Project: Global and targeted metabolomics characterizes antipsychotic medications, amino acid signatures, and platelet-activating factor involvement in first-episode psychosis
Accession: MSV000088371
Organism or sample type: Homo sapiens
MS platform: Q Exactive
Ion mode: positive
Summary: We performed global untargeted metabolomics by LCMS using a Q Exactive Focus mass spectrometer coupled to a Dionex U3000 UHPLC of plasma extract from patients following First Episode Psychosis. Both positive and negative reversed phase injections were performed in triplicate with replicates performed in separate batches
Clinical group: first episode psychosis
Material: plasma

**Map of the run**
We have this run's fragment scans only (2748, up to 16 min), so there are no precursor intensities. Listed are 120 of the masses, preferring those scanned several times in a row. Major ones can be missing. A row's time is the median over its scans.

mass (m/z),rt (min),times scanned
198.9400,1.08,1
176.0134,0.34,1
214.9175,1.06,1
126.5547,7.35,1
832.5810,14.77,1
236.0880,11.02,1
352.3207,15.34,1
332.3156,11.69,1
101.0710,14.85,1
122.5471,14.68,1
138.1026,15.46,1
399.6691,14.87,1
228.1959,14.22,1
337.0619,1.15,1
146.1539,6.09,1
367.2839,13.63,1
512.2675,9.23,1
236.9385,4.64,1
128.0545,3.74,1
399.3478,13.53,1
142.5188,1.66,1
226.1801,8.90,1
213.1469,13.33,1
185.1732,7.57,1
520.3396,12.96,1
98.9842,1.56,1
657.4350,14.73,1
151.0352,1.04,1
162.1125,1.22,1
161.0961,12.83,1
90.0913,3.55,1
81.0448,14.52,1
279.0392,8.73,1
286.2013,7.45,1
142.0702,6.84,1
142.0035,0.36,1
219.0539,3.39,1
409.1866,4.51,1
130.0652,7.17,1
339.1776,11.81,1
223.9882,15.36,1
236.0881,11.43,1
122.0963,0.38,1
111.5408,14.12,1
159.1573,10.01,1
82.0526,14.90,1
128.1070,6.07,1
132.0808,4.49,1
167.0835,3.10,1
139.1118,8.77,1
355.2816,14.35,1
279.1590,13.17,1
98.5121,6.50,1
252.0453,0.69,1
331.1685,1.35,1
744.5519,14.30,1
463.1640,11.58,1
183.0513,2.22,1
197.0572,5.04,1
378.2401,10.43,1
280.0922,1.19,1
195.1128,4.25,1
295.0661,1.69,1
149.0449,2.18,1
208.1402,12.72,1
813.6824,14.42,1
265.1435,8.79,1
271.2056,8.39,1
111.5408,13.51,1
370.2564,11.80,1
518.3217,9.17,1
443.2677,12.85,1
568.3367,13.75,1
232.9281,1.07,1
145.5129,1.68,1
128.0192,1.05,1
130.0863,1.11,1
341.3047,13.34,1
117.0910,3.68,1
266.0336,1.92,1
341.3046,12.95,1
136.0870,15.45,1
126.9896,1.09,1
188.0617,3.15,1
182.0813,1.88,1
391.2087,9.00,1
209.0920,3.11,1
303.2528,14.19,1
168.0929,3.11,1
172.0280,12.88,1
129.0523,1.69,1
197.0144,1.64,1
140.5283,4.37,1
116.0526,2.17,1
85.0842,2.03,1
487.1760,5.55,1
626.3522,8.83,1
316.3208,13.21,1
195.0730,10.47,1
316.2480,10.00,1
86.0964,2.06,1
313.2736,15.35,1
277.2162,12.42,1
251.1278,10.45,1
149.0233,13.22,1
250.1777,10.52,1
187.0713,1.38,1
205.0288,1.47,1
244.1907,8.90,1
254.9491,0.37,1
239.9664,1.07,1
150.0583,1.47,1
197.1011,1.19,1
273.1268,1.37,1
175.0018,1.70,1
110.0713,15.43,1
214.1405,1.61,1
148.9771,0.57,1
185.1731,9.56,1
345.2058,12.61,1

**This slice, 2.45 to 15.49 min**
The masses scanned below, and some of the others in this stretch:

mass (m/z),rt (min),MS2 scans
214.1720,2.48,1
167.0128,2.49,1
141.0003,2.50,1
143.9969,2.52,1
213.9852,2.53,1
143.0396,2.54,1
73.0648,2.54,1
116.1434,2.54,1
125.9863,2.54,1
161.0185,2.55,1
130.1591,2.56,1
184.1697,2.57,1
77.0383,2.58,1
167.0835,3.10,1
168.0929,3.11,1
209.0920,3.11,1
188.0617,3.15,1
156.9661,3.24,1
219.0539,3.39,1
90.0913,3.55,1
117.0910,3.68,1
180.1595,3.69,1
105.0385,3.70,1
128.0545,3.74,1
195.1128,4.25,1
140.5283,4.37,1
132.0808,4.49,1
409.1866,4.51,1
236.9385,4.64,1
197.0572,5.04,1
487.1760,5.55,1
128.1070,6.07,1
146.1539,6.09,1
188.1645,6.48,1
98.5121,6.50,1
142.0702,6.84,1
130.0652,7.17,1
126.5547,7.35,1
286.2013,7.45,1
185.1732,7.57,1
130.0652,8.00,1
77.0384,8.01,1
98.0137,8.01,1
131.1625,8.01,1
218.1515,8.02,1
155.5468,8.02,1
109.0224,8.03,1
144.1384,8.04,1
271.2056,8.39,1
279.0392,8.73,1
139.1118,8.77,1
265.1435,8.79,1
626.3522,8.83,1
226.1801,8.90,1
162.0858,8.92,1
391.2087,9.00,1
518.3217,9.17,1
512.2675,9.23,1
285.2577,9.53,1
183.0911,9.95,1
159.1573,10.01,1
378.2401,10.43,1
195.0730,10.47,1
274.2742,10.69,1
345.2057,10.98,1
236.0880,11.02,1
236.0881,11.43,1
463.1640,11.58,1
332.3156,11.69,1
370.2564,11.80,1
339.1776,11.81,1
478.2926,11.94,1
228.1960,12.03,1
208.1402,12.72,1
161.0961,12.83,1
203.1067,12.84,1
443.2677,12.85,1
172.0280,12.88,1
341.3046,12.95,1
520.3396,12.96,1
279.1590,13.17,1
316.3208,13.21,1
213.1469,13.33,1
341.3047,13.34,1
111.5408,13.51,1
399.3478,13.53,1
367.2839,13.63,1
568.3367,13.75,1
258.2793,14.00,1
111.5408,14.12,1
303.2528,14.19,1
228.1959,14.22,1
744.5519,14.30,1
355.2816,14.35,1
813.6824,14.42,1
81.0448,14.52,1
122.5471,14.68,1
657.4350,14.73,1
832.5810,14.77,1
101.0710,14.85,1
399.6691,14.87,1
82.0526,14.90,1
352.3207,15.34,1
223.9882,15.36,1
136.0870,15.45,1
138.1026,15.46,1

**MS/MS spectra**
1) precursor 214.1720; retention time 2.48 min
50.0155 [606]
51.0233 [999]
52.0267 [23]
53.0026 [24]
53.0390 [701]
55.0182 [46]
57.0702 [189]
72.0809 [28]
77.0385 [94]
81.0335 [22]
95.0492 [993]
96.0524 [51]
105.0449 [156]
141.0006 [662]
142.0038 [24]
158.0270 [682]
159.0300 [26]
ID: No confident match or formula.

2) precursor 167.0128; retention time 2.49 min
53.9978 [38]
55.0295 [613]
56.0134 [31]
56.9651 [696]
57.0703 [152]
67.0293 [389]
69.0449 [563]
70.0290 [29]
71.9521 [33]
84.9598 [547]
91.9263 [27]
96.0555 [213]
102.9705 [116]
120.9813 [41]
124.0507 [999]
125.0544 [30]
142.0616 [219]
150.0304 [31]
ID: Tentative composition C6H8NaO2S+. This ion alone may not settle the call. Much of the strong signal is not assigned to this ion.

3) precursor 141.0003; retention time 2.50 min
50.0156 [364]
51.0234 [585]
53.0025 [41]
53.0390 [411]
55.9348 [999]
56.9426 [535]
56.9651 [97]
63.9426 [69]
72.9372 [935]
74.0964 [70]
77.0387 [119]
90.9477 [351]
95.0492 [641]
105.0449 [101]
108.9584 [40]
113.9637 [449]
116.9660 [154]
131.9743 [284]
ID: Ion formula C6H5O2S+; adduct and structure open. Much of the strong signal is not assigned to this ion.

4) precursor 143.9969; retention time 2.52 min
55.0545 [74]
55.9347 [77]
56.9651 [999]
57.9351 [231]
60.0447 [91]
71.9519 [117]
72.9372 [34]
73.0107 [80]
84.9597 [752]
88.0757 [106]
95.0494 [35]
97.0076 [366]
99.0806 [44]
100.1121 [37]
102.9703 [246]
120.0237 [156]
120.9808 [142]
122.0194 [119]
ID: No confident match or formula.

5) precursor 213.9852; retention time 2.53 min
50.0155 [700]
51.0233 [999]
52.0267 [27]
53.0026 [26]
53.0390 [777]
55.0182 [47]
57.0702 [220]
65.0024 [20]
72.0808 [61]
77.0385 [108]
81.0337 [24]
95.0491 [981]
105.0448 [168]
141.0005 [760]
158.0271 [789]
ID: No confident match or formula.

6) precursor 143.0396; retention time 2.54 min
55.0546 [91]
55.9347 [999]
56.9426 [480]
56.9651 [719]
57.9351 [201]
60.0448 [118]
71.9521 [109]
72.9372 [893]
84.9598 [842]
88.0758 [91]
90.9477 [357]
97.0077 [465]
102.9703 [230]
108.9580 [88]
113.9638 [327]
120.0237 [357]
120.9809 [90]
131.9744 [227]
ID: No annotation.

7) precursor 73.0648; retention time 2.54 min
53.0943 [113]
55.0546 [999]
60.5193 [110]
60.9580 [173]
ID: Likely formula C4H8O ([M+H]+, ion C4H9O+).
Possible structures for C4H8O [M+H]+ (probability): Tetrahydrofuran, C1CCOC1 34%; Butanone, CCC(C)=O 8%; 2-methylpropanal, CC(C)C=O 6%; Cyclobutanol, OC1CCC1 3%; none of these 49%
Peaks: 55.0546: C4H7+ loss of H2O

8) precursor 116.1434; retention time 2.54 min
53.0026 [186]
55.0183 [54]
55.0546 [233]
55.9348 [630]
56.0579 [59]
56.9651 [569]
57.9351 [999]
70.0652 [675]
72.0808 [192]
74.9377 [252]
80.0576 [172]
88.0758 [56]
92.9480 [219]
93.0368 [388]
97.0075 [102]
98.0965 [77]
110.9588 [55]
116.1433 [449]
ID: Fragments with one fitting formula: 72.0808 C4H10N+.

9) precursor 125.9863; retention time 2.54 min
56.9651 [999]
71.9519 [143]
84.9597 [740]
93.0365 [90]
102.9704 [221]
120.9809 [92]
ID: Likely inorganic or metal-containing ion.

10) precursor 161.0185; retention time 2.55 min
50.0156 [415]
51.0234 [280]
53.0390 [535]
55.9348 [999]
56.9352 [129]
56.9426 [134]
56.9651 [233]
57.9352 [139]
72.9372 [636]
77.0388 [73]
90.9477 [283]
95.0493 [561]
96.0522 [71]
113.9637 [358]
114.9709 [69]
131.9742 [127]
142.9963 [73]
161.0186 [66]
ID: No confident match or formula.

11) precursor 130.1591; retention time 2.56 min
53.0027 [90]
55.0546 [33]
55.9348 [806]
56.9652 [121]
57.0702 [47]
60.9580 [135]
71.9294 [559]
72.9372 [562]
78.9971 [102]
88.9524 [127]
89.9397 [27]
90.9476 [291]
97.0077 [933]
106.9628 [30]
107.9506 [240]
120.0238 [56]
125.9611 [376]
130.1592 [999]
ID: Tentative composition C8H20N+. This spectrum alone may not be enough to confirm it. Much of the strong signal is not assigned to this ion.

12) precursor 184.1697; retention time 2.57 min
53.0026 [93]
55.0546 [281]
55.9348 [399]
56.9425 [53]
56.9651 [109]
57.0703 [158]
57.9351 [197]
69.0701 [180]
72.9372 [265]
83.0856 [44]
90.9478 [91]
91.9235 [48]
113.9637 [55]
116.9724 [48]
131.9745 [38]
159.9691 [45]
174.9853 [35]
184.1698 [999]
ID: Ion formula C11H22NO+; adduct and structure open.

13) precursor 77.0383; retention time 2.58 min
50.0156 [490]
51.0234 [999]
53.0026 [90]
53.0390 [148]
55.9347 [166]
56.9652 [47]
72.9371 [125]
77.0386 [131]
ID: [M+H-H2O]+ of C6H6O; best candidate, uncertain: Phenol, Oc1ccccc1.
Possible structures for C6H6O [M+H-H2O]+ (probability): Phenol, Oc1ccccc1 68%; none of these 32%
Peaks: 50.0156: C4H2+•; 51.0234: C4H3+ loss of C2H2; 77.0386: C6H5+ precursor

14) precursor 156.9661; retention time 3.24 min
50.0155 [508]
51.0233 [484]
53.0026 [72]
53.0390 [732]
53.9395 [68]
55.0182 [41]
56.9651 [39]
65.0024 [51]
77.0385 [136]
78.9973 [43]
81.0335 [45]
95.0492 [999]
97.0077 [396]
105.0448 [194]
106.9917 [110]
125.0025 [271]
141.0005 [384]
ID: No confident match or formula.

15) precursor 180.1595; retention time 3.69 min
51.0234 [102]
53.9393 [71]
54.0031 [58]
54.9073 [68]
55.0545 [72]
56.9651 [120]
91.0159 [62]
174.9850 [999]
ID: No confident match or formula.

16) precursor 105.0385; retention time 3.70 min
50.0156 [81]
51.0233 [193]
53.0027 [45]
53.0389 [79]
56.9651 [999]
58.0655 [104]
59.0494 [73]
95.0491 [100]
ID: Fragments with one fitting formula: 59.0494 C3H7O+.

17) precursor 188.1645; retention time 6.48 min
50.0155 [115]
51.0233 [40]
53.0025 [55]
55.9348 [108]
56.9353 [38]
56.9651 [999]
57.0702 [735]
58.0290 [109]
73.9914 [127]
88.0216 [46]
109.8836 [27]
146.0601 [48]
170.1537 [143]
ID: Likely formula C10H21NO2 ([M+H]+, ion C10H22NO2+). Much of the strong signal is not assigned to this ion.

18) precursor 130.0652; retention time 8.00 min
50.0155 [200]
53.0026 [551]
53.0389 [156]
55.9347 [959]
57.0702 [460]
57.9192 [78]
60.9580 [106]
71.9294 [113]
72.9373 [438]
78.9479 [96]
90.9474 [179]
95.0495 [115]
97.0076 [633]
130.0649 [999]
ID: Ion formula C9H8N+; adduct and structure open. Possibly formed in the source.

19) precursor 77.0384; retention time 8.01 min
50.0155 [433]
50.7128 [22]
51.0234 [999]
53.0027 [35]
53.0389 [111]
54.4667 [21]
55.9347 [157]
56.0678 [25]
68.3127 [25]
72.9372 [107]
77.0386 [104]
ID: Tentative composition C6H5+.
Possible structures for C6H6O [M+H-H2O]+ (probability): Phenol, Oc1ccccc1 40%; none of these 60%
Peaks: 50.0155: C4H2+•; 51.0234: C4H3+ loss of C2H2; 77.0386: C6H5+ precursor

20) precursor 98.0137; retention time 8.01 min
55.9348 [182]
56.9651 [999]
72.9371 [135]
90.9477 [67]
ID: Likely inorganic or metal-containing ion.

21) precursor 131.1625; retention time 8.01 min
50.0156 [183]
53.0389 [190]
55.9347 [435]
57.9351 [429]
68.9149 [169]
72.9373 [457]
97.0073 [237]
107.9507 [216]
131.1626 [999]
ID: Tentative composition C8H20N+. The selected precursor is its M+1 isotope peak.

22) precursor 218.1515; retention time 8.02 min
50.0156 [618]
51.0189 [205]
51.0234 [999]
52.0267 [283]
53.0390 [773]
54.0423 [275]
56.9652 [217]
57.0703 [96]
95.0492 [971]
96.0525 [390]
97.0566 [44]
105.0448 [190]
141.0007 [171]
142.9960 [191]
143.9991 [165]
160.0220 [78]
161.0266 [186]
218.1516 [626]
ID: Tentative composition C12H21NNaO+. This ion alone may not settle the call.
Peaks: 50.0156: C4H2+•; 51.0234: C4H3+; 53.0390: C4H5+; 57.0703: C4H9+; 95.0492: C6H7O+; 218.1516: C12H21NNaO+ precursor

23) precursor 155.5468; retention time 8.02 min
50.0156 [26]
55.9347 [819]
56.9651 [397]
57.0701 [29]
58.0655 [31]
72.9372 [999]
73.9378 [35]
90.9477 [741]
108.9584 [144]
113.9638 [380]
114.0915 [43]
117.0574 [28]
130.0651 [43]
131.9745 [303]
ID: Likely inorganic or metal-containing ion.

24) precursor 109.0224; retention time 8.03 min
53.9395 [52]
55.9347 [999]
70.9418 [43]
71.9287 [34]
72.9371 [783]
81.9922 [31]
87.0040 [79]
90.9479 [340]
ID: Likely inorganic or metal-containing ion.

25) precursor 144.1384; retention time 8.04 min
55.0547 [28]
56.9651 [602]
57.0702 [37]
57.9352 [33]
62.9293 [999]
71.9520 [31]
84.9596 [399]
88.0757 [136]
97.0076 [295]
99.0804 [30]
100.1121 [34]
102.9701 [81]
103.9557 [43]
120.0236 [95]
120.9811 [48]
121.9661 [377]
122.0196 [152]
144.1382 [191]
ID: Likely formula C8H17NO ([M+H]+, ion C8H18NO+). Much of the strong signal is not assigned to this ion.

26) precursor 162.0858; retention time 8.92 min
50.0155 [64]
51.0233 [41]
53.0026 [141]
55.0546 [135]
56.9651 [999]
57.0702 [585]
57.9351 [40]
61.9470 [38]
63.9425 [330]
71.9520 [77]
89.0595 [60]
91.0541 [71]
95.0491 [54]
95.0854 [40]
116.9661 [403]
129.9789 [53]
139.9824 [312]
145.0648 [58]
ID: Fragments with one fitting formula: 89.0595 C4H9O2+.

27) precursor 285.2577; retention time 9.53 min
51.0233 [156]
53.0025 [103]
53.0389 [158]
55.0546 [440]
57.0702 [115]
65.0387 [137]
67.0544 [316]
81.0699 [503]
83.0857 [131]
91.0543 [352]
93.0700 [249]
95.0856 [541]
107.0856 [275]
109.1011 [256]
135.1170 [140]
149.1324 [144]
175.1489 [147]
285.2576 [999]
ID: Ion formula C21H33+; adduct and structure open.
Peaks: 51.0233: C4H3+; 53.0389: C4H5+; 55.0546: C4H7+; 57.0702: C4H9+; 65.0387: C5H5+; 67.0544: C5H7+; 81.0699: C6H9+; 83.0857: C6H11+; 91.0543: C7H7+; 93.0700: C7H9+; 95.0856: C7H11+; 107.0856: C8H11+; 109.1011: C8H13+; 135.1170: C10H15+; 149.1324: C11H17+; 175.1489: C13H19+; 285.2576: C21H33+ precursor

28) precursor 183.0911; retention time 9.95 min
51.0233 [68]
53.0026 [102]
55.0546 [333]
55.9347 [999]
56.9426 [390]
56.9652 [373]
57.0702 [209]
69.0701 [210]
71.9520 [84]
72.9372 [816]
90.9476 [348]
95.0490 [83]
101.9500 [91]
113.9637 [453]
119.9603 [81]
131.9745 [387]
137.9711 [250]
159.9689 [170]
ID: Tentative composition C12H11N2+. This spectrum alone may not be enough to confirm it. Much of the strong signal is not assigned to this ion.

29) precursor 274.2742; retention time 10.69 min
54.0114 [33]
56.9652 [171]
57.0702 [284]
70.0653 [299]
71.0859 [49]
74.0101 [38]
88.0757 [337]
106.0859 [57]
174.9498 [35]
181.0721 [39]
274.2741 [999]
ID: Ion formula C16H36NO2+; adduct and structure open.
Possible structures (probability): Lauryldiethanolamine, CCCCCCCCCCCCN(CCO)CCO as [M+H]+ 32%; 2-[2-ethyldecyl(2-hydroxyethyl)amino]ethanol, CCCCCCCCC(CC)CN(CCO)CCO as [M+H]+ 5%; Palmitic acid, CCCCCCCCCCCCCCCC(=O)O as [M+NH4]+ 4%; none of these 59%
Peaks: 57.0702: C4H9+; 70.0653: C4H8N+; 71.0859: C5H11+; 88.0757: C4H10NO+; 106.0859: C4H12NO2+; 274.2741: C16H36NO2+ precursor

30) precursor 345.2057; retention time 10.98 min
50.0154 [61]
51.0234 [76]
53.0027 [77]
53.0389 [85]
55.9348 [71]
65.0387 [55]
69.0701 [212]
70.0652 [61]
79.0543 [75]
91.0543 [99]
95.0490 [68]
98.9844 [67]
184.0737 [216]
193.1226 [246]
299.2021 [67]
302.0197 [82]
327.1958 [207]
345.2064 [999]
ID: Formula C21H28O4 ([M+H]+), rings plus double bonds: 8. No structure assigned.
Peaks: 50.0154: C4H2+•; 51.0234: C4H3+; 53.0027: C3HO+; 53.0389: C4H5+; 65.0387: C5H5+; 69.0701: C5H9+; 79.0543: C6H7+; 91.0543: C7H7+; 95.0490: C6H7O+; 193.1226: C12H17O2+; 299.2021: C20H27O2+ loss of CH2O2; 327.1958: C21H27O3+ loss of H2O; 345.2064: C21H29O4+ precursor

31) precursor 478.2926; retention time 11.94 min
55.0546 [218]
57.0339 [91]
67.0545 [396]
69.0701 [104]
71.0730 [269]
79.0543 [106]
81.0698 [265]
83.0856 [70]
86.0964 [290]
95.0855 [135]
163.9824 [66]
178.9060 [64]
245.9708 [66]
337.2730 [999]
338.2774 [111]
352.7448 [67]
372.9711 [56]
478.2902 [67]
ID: Lipid: LPE 18:2 (C23H44NO7P, [M+H]+). The chain is known only by its carbons and double bonds.
Peaks: 55.0546: C4H7+; 57.0339: C3H5O+; 67.0545: C5H7+; 69.0701: C5H9+; 79.0543: C6H7+; 81.0698: C6H9+; 83.0856: C6H11+; 95.0855: C7H11+; 337.2730: C21H37O3+; 478.2902: C23H45NO7P+ precursor

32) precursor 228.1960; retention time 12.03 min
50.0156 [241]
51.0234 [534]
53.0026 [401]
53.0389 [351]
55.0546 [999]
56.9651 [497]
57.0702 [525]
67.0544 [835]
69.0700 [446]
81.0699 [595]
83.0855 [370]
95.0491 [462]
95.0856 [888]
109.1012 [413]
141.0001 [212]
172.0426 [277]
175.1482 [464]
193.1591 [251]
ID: Tentative composition C13H26NO2+.
Peaks: 50.0156: C4H2+•; 51.0234: C4H3+; 53.0026: C3HO+; 53.0389: C4H5+; 55.0546: C4H7+; 57.0702: C4H9+; 67.0544: C5H7+; 69.0700: C5H9+; 81.0699: C6H9+; 83.0855: C6H11+; 95.0491: C6H7O+; 95.0856: C7H11+; 109.1012: C8H13+; 175.1482: C13H19+ loss of 2 H2O + NH3; 193.1591: C13H21O+ loss of H2O + NH3

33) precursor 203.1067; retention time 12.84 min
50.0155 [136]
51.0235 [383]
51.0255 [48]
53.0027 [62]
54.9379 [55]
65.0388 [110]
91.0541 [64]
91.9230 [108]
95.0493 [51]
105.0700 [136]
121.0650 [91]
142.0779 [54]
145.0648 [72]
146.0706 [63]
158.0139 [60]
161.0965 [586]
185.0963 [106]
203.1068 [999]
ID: Ion formula C13H15O2+; adduct and structure open.
Peaks: 50.0155: C4H2+•; 51.0235: C4H3+; 53.0027: C3HO+; 65.0388: C5H5+; 91.0541: C7H7+; 95.0493: C6H7O+; 105.0700: C8H9+ loss of C5H6O2; 121.0650: C8H9O+ loss of C5H6O; 145.0648: C10H9O+ loss of C3H6O; 161.0965: C11H13O+ loss of C2H2O; 185.0963: C13H13O+ loss of H2O; 203.1068: C13H15O2+ precursor

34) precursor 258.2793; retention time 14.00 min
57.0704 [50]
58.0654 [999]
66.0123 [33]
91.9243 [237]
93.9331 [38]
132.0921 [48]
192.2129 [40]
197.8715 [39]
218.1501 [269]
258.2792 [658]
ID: Tentative composition C16H36NO+.
Peaks: 57.0704: C4H9+; 58.0654: C3H8N+; 258.2792: C16H36NO+ precursor

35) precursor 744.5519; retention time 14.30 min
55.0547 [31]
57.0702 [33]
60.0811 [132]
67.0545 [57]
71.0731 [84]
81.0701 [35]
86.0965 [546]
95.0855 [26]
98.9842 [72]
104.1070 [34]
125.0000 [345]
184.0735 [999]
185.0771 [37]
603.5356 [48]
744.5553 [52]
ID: Ion formula C41H79NO8P+; adduct and structure open. Likely class: Glycerophospholipids.
Peaks: 60.0811: C3H10N+; 67.0545: C5H7+; 86.0965: C5H12N+; 98.9842: H4O4P+; 125.0000: C2H6O4P+; 184.0735: C5H15NO4P+; 603.5356: C39H71O4+; 744.5553: C41H79NO8P+ precursor

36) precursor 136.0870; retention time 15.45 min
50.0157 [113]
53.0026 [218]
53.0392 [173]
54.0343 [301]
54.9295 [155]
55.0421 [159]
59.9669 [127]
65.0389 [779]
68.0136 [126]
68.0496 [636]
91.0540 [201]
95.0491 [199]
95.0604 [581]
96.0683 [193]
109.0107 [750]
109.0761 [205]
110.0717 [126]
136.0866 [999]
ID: Ion formula C7H10N3+; adduct and structure open.
Peaks: 50.0157: C4H2+•; 53.0392: C4H5+ loss of C3H5N3; 54.0343: C3H4N+ loss of C4H6N2; 65.0389: C5H5+ loss of C2H5N3; 68.0496: C4H6N+ loss of C3H4N2; 95.0604: C5H7N2+ loss of C2H3N; 109.0761: C6H9N2+ loss of HCN; 110.0717: C5H8N3+ loss of C2H2; 136.0866: C7H10N3+ precursor

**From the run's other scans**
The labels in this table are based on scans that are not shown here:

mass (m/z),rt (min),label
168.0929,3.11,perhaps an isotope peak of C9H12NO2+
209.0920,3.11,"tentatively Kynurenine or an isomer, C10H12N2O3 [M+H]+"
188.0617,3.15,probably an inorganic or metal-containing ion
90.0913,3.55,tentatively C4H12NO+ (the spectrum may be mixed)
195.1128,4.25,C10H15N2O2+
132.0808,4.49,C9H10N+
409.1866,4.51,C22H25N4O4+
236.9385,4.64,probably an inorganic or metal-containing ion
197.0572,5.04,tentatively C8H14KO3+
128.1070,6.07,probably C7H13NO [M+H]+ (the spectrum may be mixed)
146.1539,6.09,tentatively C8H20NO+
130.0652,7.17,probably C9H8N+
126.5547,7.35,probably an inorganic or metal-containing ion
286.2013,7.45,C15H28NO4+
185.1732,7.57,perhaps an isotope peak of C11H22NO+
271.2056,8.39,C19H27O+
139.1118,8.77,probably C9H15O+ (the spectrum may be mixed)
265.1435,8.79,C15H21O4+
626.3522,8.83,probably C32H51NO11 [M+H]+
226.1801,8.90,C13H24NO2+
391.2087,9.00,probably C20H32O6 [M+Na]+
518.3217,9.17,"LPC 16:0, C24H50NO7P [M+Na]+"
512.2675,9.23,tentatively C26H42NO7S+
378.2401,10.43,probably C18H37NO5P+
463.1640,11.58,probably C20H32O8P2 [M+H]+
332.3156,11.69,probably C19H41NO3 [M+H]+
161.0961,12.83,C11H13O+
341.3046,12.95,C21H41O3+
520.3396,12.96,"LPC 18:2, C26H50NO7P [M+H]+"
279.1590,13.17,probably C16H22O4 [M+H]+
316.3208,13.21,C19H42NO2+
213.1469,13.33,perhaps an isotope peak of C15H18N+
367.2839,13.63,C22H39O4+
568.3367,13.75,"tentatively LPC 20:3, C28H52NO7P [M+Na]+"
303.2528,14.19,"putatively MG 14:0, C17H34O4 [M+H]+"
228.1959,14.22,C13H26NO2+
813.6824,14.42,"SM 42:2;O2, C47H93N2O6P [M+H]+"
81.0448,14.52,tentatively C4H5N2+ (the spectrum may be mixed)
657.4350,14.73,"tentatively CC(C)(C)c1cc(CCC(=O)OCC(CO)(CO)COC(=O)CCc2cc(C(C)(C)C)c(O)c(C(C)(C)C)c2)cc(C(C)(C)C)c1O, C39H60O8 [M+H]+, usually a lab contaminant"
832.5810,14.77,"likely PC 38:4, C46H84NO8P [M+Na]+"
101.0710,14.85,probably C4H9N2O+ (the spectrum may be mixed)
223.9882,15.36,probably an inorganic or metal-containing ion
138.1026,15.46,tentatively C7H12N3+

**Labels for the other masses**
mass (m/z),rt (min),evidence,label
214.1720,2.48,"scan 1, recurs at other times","unknown (perhaps background, or a peak's tail)"
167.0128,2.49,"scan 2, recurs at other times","tentatively C6H8NaO2S+ (the spectrum may be mixed) (perhaps background, or a peak's tail)"
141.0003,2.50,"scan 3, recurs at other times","probably C6H5O2S+ (the spectrum may be mixed) (perhaps background, or a peak's tail)"
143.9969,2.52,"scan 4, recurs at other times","unknown (perhaps background, or a peak's tail)"
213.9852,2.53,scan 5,unknown
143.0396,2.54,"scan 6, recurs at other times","unknown (perhaps background, or a peak's tail)"
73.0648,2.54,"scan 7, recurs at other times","probably C4H8O [M+H]+ (perhaps background, or a peak's tail)"
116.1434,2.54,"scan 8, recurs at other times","unknown (perhaps background, or a peak's tail)"
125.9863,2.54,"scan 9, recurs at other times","probably an inorganic or metal-containing ion (perhaps background, or a peak's tail)"
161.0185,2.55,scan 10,unknown
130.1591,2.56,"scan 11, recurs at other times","tentatively C8H20N+ (the spectrum may be mixed) (perhaps background, or a peak's tail)"
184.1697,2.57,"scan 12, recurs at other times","probably C11H22NO+ (perhaps background, or a peak's tail)"
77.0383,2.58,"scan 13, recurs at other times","tentatively Phenol, C6H6O [M+H-H2O]+ (perhaps background, or a peak's tail)"
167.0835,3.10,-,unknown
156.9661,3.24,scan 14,unknown
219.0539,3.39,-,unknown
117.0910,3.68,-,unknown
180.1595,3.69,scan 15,unknown
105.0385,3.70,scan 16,unknown
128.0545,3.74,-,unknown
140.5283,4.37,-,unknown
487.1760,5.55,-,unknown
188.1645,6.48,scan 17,probably C10H21NO2 [M+H]+ (the spectrum may be mixed)
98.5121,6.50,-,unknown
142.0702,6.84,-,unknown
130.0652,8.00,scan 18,probably C9H8N+
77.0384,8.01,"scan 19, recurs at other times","tentatively C6H5+ (perhaps background, or a peak's tail)"
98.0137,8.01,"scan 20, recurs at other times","probably an inorganic or metal-containing ion (perhaps background, or a peak's tail)"
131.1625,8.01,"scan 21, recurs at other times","perhaps an isotope peak of C8H20N+ (perhaps background, or a peak's tail)"
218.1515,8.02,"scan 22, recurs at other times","tentatively C12H21NNaO+ (perhaps background, or a peak's tail)"
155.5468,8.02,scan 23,probably an inorganic or metal-containing ion
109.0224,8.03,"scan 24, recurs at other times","probably an inorganic or metal-containing ion (perhaps background, or a peak's tail)"
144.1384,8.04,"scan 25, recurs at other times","probably C8H17NO [M+H]+ (the spectrum may be mixed) (perhaps background, or a peak's tail)"
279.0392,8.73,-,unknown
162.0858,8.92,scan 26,unknown
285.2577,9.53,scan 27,C21H33+
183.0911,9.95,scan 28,tentatively C12H11N2+ (the spectrum may be mixed)
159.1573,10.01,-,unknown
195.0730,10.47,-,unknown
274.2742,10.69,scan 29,C16H36NO2+
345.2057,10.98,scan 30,probably C21H28O4 [M+H]+
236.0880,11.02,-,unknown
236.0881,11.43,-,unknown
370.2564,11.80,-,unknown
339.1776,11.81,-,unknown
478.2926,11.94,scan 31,"LPE 18:2, C23H44NO7P [M+H]+"
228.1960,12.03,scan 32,tentatively C13H26NO2+
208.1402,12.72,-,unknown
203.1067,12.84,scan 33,C13H15O2+
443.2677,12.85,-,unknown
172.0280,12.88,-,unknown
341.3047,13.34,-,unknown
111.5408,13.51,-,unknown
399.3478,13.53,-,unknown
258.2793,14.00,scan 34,tentatively C16H36NO+
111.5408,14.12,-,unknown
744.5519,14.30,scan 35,C41H79NO8P+
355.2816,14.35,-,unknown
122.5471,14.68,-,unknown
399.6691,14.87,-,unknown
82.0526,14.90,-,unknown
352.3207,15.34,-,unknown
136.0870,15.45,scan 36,C7H10N3+